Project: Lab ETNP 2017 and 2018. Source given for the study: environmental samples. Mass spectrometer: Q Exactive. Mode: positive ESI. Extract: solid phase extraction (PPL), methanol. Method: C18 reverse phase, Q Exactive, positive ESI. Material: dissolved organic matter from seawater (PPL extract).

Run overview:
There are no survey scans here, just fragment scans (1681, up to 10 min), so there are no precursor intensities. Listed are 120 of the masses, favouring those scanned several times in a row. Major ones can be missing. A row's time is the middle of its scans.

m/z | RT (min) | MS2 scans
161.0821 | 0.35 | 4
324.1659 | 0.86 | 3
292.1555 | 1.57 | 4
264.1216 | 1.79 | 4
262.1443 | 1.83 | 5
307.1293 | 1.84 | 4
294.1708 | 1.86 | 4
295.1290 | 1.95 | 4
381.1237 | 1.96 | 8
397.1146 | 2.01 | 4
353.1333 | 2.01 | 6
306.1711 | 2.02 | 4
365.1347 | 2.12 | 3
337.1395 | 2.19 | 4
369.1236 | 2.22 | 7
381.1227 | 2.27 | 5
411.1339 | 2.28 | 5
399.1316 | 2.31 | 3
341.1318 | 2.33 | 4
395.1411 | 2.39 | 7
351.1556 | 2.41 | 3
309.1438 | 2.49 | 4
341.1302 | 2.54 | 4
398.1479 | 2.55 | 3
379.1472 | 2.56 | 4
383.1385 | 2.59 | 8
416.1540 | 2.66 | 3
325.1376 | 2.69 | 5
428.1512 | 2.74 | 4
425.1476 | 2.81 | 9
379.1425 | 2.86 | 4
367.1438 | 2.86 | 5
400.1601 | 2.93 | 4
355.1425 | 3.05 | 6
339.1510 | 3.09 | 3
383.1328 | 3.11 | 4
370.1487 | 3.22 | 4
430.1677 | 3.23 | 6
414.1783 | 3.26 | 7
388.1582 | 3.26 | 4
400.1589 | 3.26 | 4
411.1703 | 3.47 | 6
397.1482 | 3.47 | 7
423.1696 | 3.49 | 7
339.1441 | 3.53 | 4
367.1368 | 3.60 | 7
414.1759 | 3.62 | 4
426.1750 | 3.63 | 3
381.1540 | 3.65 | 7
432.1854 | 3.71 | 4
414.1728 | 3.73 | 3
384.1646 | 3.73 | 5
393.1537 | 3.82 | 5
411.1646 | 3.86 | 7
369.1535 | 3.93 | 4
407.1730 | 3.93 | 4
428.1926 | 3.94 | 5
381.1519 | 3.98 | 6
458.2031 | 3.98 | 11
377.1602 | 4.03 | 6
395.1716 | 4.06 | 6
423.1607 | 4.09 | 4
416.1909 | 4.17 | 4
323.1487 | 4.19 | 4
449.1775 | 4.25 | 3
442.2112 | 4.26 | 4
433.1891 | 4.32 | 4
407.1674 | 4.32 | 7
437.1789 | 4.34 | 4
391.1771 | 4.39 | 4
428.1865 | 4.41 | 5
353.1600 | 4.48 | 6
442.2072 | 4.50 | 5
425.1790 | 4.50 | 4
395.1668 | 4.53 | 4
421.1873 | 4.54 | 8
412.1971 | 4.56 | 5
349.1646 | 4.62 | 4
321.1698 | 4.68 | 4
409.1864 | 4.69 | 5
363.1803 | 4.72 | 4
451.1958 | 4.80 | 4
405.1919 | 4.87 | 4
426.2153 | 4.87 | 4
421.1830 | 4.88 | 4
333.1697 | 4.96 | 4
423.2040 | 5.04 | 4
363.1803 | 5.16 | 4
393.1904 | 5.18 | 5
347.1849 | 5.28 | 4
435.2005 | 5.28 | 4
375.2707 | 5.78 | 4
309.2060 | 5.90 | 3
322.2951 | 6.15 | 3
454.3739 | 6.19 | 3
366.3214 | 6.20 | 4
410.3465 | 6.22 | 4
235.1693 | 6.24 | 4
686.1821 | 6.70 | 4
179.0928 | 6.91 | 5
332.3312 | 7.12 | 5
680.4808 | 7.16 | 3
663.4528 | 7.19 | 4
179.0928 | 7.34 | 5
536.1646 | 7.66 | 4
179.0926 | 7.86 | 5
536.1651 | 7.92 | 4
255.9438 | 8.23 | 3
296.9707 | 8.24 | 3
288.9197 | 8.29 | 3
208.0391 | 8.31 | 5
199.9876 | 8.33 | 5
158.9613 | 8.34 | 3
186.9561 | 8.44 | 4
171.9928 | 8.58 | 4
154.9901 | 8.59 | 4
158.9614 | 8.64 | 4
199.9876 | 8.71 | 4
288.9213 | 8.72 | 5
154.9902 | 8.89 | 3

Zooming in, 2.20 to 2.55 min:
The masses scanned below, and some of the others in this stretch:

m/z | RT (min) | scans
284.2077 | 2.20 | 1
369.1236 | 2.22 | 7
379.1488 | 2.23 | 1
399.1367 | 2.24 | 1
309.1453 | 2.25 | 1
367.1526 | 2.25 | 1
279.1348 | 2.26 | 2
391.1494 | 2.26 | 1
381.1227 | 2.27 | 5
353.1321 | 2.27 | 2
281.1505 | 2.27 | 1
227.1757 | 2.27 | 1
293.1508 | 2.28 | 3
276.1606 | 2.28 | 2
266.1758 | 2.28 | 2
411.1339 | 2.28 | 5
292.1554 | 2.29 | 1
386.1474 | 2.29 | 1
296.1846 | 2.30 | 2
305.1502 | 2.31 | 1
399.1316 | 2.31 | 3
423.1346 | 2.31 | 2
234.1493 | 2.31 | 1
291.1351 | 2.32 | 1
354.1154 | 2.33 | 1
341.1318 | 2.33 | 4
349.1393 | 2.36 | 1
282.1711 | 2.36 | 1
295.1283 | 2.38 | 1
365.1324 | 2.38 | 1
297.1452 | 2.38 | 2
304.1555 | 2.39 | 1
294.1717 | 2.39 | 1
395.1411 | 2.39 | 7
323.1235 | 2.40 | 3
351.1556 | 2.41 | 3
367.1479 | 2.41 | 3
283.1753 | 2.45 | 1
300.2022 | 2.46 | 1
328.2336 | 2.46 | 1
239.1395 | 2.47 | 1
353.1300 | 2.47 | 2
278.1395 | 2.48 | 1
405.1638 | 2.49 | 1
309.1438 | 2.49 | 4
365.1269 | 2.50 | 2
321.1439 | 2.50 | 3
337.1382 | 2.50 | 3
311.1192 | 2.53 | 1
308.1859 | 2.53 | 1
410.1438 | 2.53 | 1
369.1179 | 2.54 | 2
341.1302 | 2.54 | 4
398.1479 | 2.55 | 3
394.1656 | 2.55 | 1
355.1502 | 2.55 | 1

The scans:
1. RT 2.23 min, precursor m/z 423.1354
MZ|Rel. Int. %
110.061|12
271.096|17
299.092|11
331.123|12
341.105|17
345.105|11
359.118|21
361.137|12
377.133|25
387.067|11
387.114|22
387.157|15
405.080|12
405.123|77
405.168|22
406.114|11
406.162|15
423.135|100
Ion C23H20FN2O5+, likely [M+H]+ of C23H19FN2O5; structure open.
Assigned peaks:
  423.135: C23H20FN2O5+ precursor
  405.123: C23H18FN2O4+ (H2O lost)
  387.114: C23H16FN2O3+ (2 H2O lost)
  359.118: C22H16FN2O2+ (CH2O2 + H2O lost)
  299.092: C17H15O5+
  271.096: C16H15O4+
Possible structures for C23H19FN2O5 [M+H]+ (probability):
  13% O=C(O)c1cc(C2CC2)c2c(C(=O)O)c(-c3ccc4c(c3)CNCC4)c(F)cn2c1=O (in silico)
  87% not listed

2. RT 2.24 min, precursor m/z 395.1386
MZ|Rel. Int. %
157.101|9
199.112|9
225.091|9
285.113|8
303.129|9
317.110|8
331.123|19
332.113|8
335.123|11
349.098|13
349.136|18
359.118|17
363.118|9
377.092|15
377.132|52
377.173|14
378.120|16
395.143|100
Losses from the precursor: 2 H2O to 359.118, C2H6O to 349.098, CH2O2 + H2O to 331.123. By mass alone: 157.101 C12H13+.

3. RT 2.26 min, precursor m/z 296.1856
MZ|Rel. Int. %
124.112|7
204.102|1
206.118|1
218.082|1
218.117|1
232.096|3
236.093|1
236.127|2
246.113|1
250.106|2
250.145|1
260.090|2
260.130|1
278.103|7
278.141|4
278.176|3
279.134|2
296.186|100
Best ion formula, uncertain: C16H26NO4+.

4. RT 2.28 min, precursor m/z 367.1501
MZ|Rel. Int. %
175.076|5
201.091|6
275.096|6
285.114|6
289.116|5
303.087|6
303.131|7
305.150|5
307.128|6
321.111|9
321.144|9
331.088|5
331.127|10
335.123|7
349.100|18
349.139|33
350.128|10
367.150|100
The ion is C17H23N2O7+. This scan alone may not settle the call.
Assigned peaks:
  367.150: C17H23N2O7+ precursor
  349.139: C17H21N2O6+ (H2O lost)
  335.123: C16H19N2O6+ (CH4O lost)
  321.144: C16H21N2O5+ (CH2O2 lost)
  307.128: C15H19N2O5+ (C2H4O2 lost)
  305.150: C16H21N2O4+ (CH2O3 lost)
  303.131: C13H21NO7+•
  303.087: C16H15O6+
  289.116: C12H19NO7+•
  201.091: C13H13O2+
  175.076: C11H11O2+

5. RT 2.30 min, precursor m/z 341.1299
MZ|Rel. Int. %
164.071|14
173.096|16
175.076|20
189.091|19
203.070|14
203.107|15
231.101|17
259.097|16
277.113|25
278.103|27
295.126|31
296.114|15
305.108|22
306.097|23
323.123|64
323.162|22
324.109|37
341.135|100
Losses from the precursor: CH2O2 + H2O to 277.113.

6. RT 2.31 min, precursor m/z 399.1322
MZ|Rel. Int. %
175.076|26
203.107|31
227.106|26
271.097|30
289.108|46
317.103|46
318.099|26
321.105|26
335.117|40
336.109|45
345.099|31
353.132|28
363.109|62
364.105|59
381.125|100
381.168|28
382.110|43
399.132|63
Likely calcium adduct ion: CaC15H28O8Na+.

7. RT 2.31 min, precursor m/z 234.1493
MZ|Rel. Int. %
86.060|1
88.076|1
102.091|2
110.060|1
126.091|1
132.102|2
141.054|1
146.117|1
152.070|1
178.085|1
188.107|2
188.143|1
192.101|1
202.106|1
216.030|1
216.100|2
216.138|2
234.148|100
Best ion formula, uncertain: C14H20NO2+.
Assigned peaks:
  234.148: C14H20NO2+ precursor
  216.138: C14H18NO+ (H2O lost)
  192.101: C11H14NO2+ (C3H6 lost)
  188.143: C13H18N+ (CH2O2 lost)
  188.107: C12H14NO+ (C2H6O lost)
  152.070: C8H10NO2+ (C6H10 lost)
  146.117: C7H16NO2+ (C7H4 lost)
  132.102: C6H14NO2+
  126.091: C7H12NO+
  110.060: C6H8NO+
  102.091: C5H12NO+
  88.076: C4H10NO+
  86.060: C4H8NO+

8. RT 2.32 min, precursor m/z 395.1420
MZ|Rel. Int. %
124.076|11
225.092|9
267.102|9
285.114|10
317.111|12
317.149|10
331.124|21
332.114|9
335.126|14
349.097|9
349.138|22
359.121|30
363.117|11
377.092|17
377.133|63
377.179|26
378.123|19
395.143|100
Losses from the precursor: CH4O to 363.117, 2 H2O to 359.121. By mass alone: 124.076 C7H10NO+.

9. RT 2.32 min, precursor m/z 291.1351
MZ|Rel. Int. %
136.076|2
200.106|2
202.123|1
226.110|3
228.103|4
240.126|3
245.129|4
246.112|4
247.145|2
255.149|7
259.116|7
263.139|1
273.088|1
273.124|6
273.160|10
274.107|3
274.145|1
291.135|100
Best ion formula, uncertain: C15H19N2O4+.
Assigned peaks:
  291.135: C15H19N2O4+ precursor
  274.107: C15H16NO4+ (NH3 lost)
  273.124: C15H17N2O3+ (H2O lost)
  263.139: C14H19N2O3+ (CO lost)
  247.145: C14H19N2O2+ (CO2 lost)
  246.112: C14H16NO3+ (CH3NO lost)
  245.129: C14H17N2O2+ (CH2O2 lost)
  228.103: C14H14NO2+ (CH5NO2 lost)
  226.110: C14H14N2O+•
  202.123: C13H16NO+ (C2H3NO3 lost)
  200.106: C13H14NO+ (C2H5NO3 lost)
  136.076: C8H10NO+

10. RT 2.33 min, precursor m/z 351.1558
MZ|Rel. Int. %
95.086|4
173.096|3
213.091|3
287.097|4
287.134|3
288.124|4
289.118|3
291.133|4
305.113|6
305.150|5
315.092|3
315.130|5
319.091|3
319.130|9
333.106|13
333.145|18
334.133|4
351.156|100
Best ion formula, uncertain: C17H23N2O6+.
Assigned peaks:
  351.156: C17H23N2O6+ precursor
  333.145: C17H21N2O5+ (H2O lost)
  319.130: C16H19N2O5+ (CH4O lost)
  305.150: C16H21N2O4+ (CH2O2 lost)
  305.113: C15H17N2O5+ (C2H6O lost)
  291.133: C15H19N2O4+ (C2H4O2 lost)
  289.118: C15H17N2O4+ (C2H6O2 lost)
  288.124: C16H18NO4+ (CH5NO2 lost)
  213.091: C14H13O2+
  173.096: C12H13O+
  95.086: C7H11+

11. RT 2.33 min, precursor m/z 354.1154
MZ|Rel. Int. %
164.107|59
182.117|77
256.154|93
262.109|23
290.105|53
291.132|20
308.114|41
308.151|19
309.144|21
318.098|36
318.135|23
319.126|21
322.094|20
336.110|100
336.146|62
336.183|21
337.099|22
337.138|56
By mass alone: 164.107 C10H14NO+.

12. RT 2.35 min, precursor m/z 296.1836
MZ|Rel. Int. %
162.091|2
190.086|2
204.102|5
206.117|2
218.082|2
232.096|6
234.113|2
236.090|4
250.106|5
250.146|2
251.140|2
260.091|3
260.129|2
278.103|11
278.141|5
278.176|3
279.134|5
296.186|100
Unassigned.

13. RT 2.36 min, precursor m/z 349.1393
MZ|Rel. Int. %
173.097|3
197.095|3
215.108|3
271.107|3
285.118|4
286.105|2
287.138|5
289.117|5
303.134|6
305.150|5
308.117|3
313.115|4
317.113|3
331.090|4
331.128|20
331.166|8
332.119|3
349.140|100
Ion C17H21N2O6+, likely [M+H]+ of C17H20N2O6; structure open.
Assigned peaks:
  349.140: C17H21N2O6+ precursor
  331.128: C17H19N2O5+ (H2O lost)
  317.113: C16H17N2O5+ (CH4O lost)
  305.150: C16H21N2O4+ (CO2 lost)
  303.134: C16H19N2O4+ (CH2O2 lost)
  289.117: C15H17N2O4+ (C2H4O2 lost)
  197.095: C14H13O+
  173.097: C12H13O+

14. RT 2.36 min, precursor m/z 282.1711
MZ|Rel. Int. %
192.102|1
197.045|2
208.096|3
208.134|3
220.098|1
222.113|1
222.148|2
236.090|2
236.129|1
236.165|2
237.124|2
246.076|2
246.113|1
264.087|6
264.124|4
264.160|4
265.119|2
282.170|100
Ion C15H24NO4+, likely [M+H]+ of C15H23NO4; structure open.
Assigned peaks:
  282.170: C15H24NO4+ precursor
  264.160: C15H22NO3+ (H2O lost)
  236.165: C14H22NO2+ (CH2O2 lost)
  222.113: C12H16NO3+ (C3H8O lost)
  220.098: C12H14NO3+
  208.134: C12H18NO2+ (C3H6O2 lost)
  208.096: C11H14NO3+ (C4H10O lost)
  192.102: C11H14NO2+ (C4H10O2 lost)

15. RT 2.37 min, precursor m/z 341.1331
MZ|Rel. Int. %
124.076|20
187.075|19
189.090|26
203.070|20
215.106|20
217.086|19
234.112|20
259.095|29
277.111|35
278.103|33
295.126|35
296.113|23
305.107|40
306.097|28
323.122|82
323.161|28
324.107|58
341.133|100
Best ion formula, uncertain: C15H21N2O7+. This ion alone may not settle the call.
Assigned peaks:
  341.133: C15H21N2O7+ precursor
  324.107: C15H18NO7+ (NH3 lost)
  306.097: C15H16NO6+ (H2O + NH3 lost)
  296.113: C14H18NO6+ (CH3NO lost)
  278.103: C14H16NO5+ (CH5NO2 lost)
  234.112: C13H16NO3+
  217.086: C13H13O3+
  215.106: C14H15O2+
  203.070: C12H11O3+
  189.090: C12H13O2+
  187.075: C12H11O2+
  124.076: C7H10NO+

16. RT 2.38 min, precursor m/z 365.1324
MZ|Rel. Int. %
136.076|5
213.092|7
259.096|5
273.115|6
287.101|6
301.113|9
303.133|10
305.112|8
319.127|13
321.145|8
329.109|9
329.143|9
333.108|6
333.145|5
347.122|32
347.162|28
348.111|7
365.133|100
Best ion formula, uncertain: C15H22N2NaO7+. This ion alone may not settle the call.

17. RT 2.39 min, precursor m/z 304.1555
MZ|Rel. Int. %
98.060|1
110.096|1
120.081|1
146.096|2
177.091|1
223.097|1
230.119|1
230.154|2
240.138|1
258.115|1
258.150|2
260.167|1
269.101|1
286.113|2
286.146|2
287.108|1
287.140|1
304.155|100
Losses from the precursor: CH2O2 to 258.150, C2H2O3 to 230.154. By mass alone: 146.096 C10H12N+, 120.081 C8H10N+, 110.096 C7H12N+, 98.060 C5H8NO+. Often a marker: 120.081 (phenylalanine immonium); isomers are possible.

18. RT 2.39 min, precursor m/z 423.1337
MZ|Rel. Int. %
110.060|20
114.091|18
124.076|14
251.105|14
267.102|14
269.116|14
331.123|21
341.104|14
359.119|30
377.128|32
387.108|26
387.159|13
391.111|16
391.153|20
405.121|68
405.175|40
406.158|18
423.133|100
Best ion formula, uncertain: C23H20FN2O5+. This scan alone may not settle the call.

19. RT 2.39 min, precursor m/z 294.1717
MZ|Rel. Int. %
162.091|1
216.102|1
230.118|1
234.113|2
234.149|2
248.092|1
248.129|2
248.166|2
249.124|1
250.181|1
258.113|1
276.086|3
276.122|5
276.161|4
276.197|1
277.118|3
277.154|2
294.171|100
Losses from the precursor: H2O to 276.161, CO2 to 250.181, CH2O2 to 248.166, C2H6O to 248.129.

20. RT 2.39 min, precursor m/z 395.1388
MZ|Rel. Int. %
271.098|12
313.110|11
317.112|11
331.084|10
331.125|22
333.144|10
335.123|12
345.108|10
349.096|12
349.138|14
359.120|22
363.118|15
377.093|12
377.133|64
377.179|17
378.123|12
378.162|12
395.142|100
Losses from the precursor: C2H6O to 349.096.

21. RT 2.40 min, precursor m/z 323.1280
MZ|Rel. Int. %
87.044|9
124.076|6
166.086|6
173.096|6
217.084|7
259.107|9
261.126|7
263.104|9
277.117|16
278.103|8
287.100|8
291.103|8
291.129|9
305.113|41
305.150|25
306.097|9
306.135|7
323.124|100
By mass alone: 166.086 C9H12NO2+, 124.076 C7H10NO+, 87.044 C4H7O2+.

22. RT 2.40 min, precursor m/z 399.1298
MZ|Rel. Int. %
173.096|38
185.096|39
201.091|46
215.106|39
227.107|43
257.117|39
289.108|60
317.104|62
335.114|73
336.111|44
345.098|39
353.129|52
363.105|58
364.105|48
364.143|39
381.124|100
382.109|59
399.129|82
Likely calcium adduct ion: CaC15H28O8Na+.

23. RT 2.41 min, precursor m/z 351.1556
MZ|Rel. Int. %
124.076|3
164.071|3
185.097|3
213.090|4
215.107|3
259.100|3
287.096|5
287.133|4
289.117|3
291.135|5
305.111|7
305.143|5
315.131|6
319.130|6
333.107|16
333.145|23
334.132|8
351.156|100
Best ion formula, uncertain: C17H23N2O6+. This scan alone may not settle the call.
Assigned peaks:
  351.156: C17H23N2O6+ precursor
  333.145: C17H21N2O5+ (H2O lost)
  319.130: C16H19N2O5+ (CH4O lost)
  291.135: C15H19N2O4+ (C2H4O2 lost)
  289.117: C15H17N2O4+ (C2H6O2 lost)
  215.107: C14H15O2+
  213.090: C14H13O2+
  185.097: C13H13O+
  164.071: C9H10NO2+
  124.076: C7H10NO+

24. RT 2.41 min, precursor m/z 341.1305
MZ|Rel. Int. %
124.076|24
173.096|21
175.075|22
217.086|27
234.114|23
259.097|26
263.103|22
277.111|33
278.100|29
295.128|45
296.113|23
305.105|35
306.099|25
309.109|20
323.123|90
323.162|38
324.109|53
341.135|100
By mass alone: 124.076 C7H10NO+.

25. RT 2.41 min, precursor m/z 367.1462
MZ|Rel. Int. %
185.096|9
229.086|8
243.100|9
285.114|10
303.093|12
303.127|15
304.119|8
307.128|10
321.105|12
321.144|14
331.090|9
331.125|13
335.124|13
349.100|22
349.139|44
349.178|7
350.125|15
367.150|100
Likely metal adduct ion.

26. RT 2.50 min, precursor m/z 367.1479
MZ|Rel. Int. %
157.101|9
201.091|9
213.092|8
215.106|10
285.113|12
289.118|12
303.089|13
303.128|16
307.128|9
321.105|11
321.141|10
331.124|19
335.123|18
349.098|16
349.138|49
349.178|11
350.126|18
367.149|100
Losses from the precursor: H2O to 349.138, C2H6O to 321.105, C2H4O2 to 307.128. By mass alone: 157.101 C12H13+.

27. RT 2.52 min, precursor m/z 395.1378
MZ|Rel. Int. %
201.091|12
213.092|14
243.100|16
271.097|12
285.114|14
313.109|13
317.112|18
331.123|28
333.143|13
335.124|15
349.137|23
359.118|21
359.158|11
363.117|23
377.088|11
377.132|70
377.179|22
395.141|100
No confident match or formula.

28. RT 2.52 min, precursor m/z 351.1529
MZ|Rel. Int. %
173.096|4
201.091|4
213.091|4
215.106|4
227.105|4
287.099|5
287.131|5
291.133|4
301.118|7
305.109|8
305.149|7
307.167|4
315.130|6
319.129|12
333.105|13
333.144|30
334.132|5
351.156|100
Losses from the precursor: CH2O2 to 305.149.

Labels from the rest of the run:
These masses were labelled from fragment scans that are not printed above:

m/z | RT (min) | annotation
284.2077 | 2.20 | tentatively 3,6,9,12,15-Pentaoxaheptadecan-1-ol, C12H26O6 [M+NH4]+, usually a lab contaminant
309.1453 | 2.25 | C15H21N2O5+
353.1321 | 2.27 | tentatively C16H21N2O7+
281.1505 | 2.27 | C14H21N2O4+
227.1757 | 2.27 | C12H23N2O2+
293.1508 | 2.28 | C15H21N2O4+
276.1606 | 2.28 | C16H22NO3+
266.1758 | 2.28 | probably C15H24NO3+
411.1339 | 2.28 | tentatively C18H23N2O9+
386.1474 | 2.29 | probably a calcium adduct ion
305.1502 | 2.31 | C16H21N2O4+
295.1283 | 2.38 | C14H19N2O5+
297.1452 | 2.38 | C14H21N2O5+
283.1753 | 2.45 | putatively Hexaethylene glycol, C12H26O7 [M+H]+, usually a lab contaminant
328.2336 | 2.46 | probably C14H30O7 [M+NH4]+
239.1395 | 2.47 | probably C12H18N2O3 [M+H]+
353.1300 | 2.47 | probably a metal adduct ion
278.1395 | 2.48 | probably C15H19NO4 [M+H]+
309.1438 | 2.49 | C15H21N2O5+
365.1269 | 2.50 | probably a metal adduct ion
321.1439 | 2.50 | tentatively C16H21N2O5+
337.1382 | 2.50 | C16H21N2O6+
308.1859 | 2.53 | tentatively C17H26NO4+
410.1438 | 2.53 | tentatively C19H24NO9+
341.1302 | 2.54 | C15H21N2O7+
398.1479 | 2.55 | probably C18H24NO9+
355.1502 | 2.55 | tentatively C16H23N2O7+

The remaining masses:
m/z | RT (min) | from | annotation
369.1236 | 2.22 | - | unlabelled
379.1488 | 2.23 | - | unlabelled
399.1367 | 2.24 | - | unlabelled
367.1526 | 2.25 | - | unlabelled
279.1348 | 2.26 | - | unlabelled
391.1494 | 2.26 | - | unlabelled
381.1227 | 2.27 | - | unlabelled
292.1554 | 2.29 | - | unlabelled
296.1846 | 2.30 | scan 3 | tentatively C16H26NO4+
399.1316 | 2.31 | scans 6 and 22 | probably a calcium adduct ion
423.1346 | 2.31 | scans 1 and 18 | probably C23H19FN2O5 [M+H]+
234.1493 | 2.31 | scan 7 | tentatively C14H20NO2+
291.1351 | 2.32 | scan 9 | tentatively C15H19N2O4+
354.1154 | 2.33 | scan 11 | unlabelled
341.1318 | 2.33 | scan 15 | tentatively C15H21N2O7+
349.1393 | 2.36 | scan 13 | probably C17H20N2O6 [M+H]+
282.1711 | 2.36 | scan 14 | probably C15H23NO4 [M+H]+
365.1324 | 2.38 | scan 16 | tentatively C15H22N2NaO7+
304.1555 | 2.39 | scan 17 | unlabelled
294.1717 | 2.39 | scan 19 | unlabelled
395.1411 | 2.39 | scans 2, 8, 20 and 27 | unlabelled
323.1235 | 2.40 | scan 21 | unlabelled
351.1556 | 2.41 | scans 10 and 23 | tentatively C17H23N2O6+
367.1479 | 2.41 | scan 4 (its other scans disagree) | probably C17H23N2O7+
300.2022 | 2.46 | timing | probably [M+NH4]+ of the molecule that gives 283.1753 (putatively Hexaethylene glycol), usually a lab contaminant
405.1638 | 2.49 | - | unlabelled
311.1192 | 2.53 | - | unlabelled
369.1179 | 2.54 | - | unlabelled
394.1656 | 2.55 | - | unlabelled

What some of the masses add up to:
- At 2.45 min, 2 masses probably come from one molecule, putatively Hexaethylene glycol (C12H26O7), usually a lab contaminant: 283.1753 [M+H]+ and 300.2022 [M+NH4]+.